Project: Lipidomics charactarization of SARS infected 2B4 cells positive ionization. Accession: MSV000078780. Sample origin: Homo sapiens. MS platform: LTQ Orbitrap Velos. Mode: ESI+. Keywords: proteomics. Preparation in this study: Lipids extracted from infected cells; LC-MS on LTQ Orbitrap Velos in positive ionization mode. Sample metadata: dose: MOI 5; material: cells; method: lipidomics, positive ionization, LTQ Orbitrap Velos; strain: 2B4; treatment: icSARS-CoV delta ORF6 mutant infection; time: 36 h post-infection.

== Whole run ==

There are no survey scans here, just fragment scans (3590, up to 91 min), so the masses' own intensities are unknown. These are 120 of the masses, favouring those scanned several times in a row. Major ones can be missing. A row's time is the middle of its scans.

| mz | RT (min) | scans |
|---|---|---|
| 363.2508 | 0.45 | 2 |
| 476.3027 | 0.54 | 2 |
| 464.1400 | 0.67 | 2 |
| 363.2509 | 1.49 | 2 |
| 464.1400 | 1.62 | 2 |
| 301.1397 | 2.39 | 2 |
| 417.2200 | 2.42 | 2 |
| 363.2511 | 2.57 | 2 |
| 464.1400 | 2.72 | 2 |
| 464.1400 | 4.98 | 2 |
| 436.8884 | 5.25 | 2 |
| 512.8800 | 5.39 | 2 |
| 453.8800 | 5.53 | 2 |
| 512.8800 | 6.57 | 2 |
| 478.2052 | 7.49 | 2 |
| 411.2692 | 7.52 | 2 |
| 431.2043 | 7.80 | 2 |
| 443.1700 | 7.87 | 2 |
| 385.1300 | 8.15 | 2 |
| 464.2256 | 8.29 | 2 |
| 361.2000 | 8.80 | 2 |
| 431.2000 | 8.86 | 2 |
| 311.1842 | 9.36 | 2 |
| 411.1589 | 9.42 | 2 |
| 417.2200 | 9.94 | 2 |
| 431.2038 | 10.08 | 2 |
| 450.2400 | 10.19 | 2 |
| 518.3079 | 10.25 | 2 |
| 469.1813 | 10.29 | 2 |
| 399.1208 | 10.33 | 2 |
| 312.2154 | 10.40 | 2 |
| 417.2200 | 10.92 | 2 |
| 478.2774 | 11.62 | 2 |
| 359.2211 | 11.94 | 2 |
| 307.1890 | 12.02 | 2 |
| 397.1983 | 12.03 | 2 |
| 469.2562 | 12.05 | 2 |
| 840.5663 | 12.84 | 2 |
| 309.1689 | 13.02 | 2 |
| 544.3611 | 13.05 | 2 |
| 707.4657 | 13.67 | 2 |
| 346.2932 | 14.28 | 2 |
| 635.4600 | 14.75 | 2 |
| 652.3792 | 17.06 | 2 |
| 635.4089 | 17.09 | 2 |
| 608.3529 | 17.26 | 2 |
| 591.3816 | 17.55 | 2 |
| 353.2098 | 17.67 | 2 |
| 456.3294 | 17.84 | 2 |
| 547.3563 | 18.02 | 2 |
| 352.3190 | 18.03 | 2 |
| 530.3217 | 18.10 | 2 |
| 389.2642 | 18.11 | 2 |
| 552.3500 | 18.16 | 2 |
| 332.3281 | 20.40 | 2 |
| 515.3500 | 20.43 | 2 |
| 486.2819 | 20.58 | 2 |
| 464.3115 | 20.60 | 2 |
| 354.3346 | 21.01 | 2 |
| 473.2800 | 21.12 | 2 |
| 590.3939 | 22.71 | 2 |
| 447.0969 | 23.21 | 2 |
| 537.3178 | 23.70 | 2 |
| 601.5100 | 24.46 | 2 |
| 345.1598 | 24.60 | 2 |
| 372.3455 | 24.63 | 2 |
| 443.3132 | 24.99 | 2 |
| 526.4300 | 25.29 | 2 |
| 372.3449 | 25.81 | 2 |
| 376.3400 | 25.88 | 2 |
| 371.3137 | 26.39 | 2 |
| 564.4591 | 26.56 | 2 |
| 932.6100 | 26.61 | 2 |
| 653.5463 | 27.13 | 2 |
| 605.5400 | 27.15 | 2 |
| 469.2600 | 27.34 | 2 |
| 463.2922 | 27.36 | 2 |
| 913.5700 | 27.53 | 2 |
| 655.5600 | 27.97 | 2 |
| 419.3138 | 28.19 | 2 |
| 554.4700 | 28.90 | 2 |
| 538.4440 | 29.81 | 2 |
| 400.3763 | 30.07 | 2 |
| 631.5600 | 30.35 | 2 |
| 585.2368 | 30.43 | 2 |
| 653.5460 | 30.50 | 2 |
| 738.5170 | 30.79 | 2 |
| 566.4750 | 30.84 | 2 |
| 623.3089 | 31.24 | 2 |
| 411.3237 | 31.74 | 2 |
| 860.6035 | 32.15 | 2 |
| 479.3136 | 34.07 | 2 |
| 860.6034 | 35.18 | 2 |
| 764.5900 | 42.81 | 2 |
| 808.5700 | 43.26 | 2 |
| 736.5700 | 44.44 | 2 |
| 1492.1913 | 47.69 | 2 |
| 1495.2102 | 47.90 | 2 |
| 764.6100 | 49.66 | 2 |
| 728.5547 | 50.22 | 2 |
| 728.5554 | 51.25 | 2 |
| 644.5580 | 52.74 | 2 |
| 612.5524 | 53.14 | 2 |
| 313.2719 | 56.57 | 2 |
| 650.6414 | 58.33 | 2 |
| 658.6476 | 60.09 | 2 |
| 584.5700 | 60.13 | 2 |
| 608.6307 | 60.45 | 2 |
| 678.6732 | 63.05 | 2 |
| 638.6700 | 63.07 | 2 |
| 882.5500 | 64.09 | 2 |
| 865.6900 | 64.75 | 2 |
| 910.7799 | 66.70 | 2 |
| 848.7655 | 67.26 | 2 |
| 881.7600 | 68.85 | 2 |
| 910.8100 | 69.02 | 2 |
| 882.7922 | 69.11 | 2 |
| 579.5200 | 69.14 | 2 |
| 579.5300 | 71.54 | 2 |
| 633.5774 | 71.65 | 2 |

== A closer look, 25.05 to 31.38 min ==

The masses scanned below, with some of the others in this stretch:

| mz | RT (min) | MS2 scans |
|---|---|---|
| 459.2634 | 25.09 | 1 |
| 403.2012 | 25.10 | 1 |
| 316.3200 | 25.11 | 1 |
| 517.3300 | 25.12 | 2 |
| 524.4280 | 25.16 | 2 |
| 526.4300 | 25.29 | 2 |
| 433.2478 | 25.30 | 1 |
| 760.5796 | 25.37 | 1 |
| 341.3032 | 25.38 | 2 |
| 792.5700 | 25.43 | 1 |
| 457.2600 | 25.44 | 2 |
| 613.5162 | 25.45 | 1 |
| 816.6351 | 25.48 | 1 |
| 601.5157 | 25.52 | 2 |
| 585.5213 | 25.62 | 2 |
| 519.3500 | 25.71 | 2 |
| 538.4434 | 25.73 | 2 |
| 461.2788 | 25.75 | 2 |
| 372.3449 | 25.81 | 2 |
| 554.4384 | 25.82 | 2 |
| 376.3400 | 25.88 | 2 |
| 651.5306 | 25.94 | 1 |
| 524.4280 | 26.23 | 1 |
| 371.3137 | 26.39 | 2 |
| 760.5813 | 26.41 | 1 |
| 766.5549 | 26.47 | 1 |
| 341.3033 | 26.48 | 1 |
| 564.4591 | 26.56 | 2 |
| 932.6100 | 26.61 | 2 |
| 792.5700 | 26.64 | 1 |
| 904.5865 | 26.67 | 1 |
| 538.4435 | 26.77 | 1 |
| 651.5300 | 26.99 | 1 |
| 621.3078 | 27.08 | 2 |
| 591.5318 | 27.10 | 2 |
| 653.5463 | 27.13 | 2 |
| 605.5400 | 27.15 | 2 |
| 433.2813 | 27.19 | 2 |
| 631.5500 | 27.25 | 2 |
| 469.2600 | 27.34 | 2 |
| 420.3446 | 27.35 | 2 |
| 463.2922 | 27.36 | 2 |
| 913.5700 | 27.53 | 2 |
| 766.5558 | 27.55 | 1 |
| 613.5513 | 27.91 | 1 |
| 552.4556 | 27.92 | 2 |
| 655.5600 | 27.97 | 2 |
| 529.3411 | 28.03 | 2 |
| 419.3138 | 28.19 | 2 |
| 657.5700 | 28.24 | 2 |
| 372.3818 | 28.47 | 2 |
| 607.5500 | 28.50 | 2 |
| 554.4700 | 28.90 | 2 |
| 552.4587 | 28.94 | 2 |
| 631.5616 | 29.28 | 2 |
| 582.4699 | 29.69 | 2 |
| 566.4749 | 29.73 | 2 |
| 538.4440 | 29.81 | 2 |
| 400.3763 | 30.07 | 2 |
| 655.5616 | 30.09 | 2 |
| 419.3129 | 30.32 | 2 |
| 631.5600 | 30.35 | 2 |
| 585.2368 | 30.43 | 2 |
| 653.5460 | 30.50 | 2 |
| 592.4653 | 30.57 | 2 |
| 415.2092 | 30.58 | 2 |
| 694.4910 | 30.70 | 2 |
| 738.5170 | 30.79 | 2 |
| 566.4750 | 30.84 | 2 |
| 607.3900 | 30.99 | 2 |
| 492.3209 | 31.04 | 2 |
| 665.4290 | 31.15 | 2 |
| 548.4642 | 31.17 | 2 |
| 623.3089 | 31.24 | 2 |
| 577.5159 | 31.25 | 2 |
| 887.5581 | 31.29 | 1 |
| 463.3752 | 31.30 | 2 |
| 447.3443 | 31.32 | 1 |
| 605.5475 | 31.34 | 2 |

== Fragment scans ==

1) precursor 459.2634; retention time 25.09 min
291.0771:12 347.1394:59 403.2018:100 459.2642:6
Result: Ion formula probably C27H40O4P+.
Annotated peaks: 291.0771 C15H16O4P+; 347.1394 C19H24O4P+; 403.2018 C23H32O4P+ (loss of C4H8); 459.2642 precursor

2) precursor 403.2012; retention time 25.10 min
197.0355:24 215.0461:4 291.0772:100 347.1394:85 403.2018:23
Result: Ion formula probably C23H32O4P+.
Annotated peaks: 197.0355 C9H10O3P+; 291.0772 C15H16O4P+; 347.1394 C19H24O4P+ (loss of C4H8); 403.2018 precursor
Structure candidates for C23H31O4P [M+H]+, most likely first: Cc1cc2c(c(C(C)(C)C)c1)OP(=O)(O)Oc1c(cc(C)cc1C(C)(C)C)C2, p=0.31; something else, p=0.69

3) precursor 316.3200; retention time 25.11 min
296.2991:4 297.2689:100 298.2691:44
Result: The ion is C19H42NO2+. This scan alone may not settle the call. Some main peaks are unassigned, so the spectrum may be mixed.

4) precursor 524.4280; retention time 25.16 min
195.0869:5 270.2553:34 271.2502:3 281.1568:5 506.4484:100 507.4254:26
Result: Ion formula probably C31H58NO5+. This scan alone may not settle the call.

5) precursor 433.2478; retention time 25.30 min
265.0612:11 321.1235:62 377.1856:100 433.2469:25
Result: Likely formula C25H37O4P ([M+H]+, ion C25H38O4P+).
Annotated peaks: 265.0612 C13H14O4P+; 321.1235 C17H22O4P+; 377.1856 C21H30O4P+ (loss of C4H8); 433.2469 precursor

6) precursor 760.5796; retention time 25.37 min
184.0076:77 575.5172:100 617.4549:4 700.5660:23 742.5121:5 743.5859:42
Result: Ion formula probably C42H83NO8P+. This scan alone may not settle the call.

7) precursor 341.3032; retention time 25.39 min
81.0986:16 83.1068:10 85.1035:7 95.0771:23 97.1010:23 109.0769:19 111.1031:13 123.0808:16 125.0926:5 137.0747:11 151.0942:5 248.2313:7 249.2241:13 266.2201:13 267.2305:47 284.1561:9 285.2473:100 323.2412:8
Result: Likely formula C21H40O3 ([M+H]+, ion C21H41O3+). Some main peaks are unassigned, so the spectrum may be mixed.

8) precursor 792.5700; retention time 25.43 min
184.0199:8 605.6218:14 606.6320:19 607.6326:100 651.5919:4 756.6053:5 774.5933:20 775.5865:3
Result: Ion formula probably C42H83NO10P+. This scan alone may not settle the call. Some main peaks are unassigned, so the spectrum may be mixed.

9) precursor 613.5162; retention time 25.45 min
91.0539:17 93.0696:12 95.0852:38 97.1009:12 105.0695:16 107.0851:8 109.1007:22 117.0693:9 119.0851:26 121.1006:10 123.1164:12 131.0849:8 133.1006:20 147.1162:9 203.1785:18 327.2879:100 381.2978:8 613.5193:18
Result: Ion formula probably C40H69O4+.
Annotated peaks: 91.0539 C7H7+; 93.0696 C7H9+; 95.0852 C7H11+; 97.1009 C7H13+; 105.0695 C8H9+; 107.0851 C8H11+; 109.1007 C8H13+; 117.0693 C9H9+; 119.0851 C9H11+; 121.1006 C9H13+; 123.1164 C9H15+; 131.0849 C10H11+; 133.1006 C10H13+; 147.1162 C11H15+; 203.1785 C15H23+; 327.2879 C20H39O3+; 381.2978 C23H41O4+; 613.5193 precursor

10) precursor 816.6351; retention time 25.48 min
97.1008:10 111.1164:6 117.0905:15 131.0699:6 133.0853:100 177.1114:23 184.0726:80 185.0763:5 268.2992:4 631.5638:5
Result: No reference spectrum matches. No formula scored well. Fragments with one fitting formula: 133.0853 C6H13O3+, 131.0699 C6H11O3+, 117.0905 C6H13O2+, 111.1164 C8H15+, 97.1008 C7H13+. Often a marker: 133.0853 (polyethylene glycol unit); isomers are possible.

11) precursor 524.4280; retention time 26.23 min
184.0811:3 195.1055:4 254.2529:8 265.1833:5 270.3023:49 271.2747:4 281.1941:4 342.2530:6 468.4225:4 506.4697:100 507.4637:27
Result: The ion is C31H58NO5+. This scan alone may not settle the call. Some main peaks are unassigned, so the spectrum may be mixed.

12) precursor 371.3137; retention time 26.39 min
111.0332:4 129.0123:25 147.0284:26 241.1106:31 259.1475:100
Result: The ion is C22H43O4+. This scan alone may not settle the call. Some main peaks are unassigned, so the spectrum may be mixed.

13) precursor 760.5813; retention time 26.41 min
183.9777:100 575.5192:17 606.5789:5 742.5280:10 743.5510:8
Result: Likely formula C42H82NO8P ([M+H]+, ion C42H83NO8P+). Class: Glycerophospholipids.
Annotated peaks: 606.5789 C39H76NO3+

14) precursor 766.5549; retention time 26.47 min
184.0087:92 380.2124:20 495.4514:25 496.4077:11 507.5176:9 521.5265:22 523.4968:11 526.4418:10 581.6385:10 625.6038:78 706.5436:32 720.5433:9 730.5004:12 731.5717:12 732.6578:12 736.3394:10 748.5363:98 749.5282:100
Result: Ion formula probably C40H81NO10P+. This scan alone may not settle the call.

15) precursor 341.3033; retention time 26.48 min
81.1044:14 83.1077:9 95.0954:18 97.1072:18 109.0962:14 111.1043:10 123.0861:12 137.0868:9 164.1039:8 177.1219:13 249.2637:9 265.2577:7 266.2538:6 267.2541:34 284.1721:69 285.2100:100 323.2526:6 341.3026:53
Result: The ion is C21H41O3+. This scan alone may not settle the call. Some main peaks are unassigned, so the spectrum may be mixed.

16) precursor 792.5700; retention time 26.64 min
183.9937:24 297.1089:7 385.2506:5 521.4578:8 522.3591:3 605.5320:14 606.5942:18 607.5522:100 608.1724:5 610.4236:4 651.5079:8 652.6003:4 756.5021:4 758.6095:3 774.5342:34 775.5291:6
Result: Ion formula probably C42H83NO10P+. Class: Glycerophospholipids.
Annotated peaks: 297.1089 C11H22O7P+; 385.2506 C28H33O+; 605.5320 C35H73O7+; 651.5079 C39H72O5P+; 774.5342 C42H79O10P+•

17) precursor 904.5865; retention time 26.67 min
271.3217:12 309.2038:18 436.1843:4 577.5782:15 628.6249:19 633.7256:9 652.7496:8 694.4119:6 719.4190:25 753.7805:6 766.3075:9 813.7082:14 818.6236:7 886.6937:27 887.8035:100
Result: Ion formula probably C47H87NO13P+. Some main peaks are unassigned, so the spectrum may be mixed.

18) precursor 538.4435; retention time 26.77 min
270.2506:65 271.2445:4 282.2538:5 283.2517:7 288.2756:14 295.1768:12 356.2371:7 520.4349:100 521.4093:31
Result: Ion formula probably C32H60NO5+.
Annotated peaks: 295.1768 C16H25NO4+•; 520.4349 C32H58NO4+ (loss of H2O)

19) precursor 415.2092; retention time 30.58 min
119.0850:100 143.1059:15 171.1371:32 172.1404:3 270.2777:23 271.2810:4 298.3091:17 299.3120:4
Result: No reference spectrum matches. Candidate ion formulas, none certain: C24H31O6+, score 0.69. If C24H31O6+: assigned ions: 171.1371 C10H19O2+, 143.1059 C8H15O2+, 119.0850 C9H11+.

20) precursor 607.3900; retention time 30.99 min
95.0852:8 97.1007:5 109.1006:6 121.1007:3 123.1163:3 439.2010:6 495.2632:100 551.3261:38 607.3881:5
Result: Likely formula C38H55O4P ([M+H]+, ion C38H56O4P+).
Annotated peaks: 95.0852 C7H11+; 97.1007 C7H13+; 109.1006 C8H13+; 439.2010 C26H32O4P+; 495.2632 C30H40O4P+; 551.3261 C34H48O4P+ (loss of C4H8); 607.3881 precursor
Structure candidates for C38H55O4P [M+H]+, most likely first: CC(C)(C)c1ccc(OP(=O)(Oc2ccc(C(C)(C)C)cc2C(C)(C)C)Oc2ccc(C(C)(C)C)cc2C(C)(C)C)cc1 (in silico), p=0.15; (2-tert-butylphenyl) bis(2,4-ditert-butylphenyl) phosphate, CC(C)(C)c1ccc(OP(=O)(Oc2ccccc2C(C)(C)C)Oc2ccc(C(C)(C)C)cc2C(C)(C)C)c(C(C)(C)C)c1, p=0.06; something else, p=0.79

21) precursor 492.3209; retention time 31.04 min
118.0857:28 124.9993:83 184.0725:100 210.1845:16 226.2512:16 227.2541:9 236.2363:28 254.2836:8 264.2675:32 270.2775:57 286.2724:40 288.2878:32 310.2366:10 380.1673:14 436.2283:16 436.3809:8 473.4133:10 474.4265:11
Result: Ion formula probably C28H47NO4P+. Another ion of the same compound would help confirm this.
Annotated peaks: 124.9993 C2H6O4P+; 184.0725 C5H15NO4P+; 210.1845 C13H24NO+; 226.2512 C15H32N+; 236.2363 C16H30N+; 254.2836 C17H36N+; 264.2675 C18H34N+; 270.2775 C17H36NO+

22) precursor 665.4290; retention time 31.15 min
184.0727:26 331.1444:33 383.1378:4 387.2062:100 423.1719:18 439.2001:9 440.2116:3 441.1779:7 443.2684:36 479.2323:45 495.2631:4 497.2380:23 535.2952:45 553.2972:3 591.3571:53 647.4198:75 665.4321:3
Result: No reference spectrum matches. Candidate ion formulas, none certain: C31H61N4O11+, score 0.08. Precursor loses H2O to 647.4198.

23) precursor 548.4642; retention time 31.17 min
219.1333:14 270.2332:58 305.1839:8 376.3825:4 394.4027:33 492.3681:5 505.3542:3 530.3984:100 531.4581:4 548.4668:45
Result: Ion formula probably C34H62NO4+. This scan alone may not settle the call.

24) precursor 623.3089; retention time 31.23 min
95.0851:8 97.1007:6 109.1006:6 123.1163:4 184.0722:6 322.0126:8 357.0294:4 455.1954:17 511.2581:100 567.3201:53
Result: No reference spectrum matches. Candidate ion formulas, none certain: C38H43N2O6+, score 0.11. Fragments with one fitting formula: 109.1006 C8H13+, 97.1007 C7H13+, 95.0851 C7H11+.

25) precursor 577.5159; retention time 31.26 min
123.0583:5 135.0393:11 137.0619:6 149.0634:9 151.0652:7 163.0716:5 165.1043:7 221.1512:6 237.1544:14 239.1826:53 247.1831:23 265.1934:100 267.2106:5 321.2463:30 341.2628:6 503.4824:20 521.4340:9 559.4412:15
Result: The ion is C37H69O4+. This scan alone may not settle the call.

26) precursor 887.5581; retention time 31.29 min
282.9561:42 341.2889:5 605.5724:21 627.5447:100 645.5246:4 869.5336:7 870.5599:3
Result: Tentatively the lipid PI 38:4 (C47H83O13P, [M+H]+). This scan alone may not settle the call.

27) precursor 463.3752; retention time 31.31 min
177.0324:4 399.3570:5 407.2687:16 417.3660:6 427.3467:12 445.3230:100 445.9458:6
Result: The ion is C29H51O4+. This scan alone may not settle the call. Some main peaks are unassigned, so the spectrum may be mixed.

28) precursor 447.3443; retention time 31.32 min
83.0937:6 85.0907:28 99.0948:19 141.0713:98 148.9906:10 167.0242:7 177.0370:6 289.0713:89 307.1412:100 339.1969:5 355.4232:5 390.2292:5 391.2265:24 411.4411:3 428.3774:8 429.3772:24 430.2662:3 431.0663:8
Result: Ion formula probably C28H47O4+. This scan alone may not settle the call. Some main peaks are unassigned, so the spectrum may be mixed.

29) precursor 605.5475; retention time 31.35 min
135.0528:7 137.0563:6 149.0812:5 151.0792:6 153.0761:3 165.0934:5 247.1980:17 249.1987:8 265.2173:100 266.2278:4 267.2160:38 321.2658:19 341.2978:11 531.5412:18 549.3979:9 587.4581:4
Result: The ion is C39H73O4+. This scan alone may not settle the call.

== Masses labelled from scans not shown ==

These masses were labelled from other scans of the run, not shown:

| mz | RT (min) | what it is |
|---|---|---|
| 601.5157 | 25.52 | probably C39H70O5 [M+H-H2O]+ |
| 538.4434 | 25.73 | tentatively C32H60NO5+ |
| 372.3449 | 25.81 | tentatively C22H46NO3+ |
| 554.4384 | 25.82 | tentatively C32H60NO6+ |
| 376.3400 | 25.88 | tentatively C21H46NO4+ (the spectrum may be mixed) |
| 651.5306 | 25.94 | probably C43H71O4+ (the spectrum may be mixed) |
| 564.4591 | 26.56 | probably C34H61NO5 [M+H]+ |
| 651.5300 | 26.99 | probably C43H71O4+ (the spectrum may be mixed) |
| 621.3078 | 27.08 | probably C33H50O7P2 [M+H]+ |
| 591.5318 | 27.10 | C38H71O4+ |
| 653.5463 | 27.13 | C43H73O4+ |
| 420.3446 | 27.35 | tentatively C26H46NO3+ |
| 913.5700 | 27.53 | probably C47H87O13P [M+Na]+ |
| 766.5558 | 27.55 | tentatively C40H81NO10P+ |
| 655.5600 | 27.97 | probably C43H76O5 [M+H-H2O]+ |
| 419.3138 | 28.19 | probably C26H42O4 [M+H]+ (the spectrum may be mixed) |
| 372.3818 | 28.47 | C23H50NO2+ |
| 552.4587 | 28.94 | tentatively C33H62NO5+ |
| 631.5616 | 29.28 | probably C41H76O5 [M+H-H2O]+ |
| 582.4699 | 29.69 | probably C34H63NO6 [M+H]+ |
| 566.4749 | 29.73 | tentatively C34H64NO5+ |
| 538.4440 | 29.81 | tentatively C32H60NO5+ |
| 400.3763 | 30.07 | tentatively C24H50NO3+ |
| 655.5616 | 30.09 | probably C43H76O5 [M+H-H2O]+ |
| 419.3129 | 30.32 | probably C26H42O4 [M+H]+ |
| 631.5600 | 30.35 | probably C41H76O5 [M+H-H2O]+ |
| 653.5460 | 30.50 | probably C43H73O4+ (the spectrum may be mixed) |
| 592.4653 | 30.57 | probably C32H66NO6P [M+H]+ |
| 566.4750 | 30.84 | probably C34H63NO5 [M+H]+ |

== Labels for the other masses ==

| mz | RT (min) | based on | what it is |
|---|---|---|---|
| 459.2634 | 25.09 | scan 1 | tentatively C27H40O4P+ |
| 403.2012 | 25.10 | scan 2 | tentatively C23H32O4P+ |
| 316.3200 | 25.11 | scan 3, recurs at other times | probably C19H42NO2+ (the spectrum may be mixed) (perhaps background, or a peak's tail) |
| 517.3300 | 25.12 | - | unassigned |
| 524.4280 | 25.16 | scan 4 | tentatively C31H58NO5+ |
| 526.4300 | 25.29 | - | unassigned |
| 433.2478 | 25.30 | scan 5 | probably C25H37O4P [M+H]+ |
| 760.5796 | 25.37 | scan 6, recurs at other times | tentatively C42H83NO8P+ (perhaps background, or a peak's tail) |
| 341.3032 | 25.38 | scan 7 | probably C21H40O3 [M+H]+ (the spectrum may be mixed) |
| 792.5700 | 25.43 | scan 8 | tentatively C42H83NO10P+ (the spectrum may be mixed) |
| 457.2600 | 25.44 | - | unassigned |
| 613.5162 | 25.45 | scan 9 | tentatively C40H69O4+ |
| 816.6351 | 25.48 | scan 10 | unassigned |
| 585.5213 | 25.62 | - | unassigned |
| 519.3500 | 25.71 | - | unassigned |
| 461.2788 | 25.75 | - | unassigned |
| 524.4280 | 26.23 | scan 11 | probably C31H58NO5+ (the spectrum may be mixed) |
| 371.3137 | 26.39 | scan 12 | probably C22H43O4+ (the spectrum may be mixed) |
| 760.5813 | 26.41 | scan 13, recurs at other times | probably C42H82NO8P [M+H]+ (perhaps background, or a peak's tail) |
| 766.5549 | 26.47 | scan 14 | tentatively C40H81NO10P+ |
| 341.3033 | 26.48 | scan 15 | probably C21H41O3+ (the spectrum may be mixed) |
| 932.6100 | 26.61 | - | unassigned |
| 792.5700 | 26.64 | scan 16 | tentatively C42H83NO10P+ |
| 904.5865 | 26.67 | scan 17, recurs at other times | tentatively C47H87NO13P+ (the spectrum may be mixed) (perhaps background, or a peak's tail) |
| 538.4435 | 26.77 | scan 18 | tentatively C32H60NO5+ |
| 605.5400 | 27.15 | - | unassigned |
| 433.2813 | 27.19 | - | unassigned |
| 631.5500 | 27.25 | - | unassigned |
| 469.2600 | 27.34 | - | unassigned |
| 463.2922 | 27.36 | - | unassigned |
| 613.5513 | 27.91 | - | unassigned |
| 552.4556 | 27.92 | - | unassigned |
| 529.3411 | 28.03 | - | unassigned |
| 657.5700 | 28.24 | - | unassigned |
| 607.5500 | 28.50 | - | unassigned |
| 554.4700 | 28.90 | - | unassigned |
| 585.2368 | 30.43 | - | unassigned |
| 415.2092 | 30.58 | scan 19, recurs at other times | unassigned (perhaps background, or a peak's tail) |
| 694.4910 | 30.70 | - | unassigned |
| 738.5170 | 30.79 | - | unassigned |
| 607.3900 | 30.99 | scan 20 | probably C38H55O4P [M+H]+ |
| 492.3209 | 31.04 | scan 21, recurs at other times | tentatively C28H47NO4P+ (perhaps background, or a peak's tail) |
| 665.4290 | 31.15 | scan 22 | unassigned |
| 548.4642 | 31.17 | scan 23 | tentatively C34H62NO4+ |
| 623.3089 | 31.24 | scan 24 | unassigned |
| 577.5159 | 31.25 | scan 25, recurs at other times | probably C37H69O4+ (perhaps background, or a peak's tail) |
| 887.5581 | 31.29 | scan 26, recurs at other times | tentatively PI 38:4, C47H83O13P [M+H]+ (perhaps background, or a peak's tail) |
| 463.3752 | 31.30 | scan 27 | probably C29H51O4+ (the spectrum may be mixed) |
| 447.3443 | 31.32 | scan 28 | tentatively C28H47O4+ (the spectrum may be mixed) |
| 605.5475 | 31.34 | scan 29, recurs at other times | probably C39H73O4+ (perhaps background, or a peak's tail) |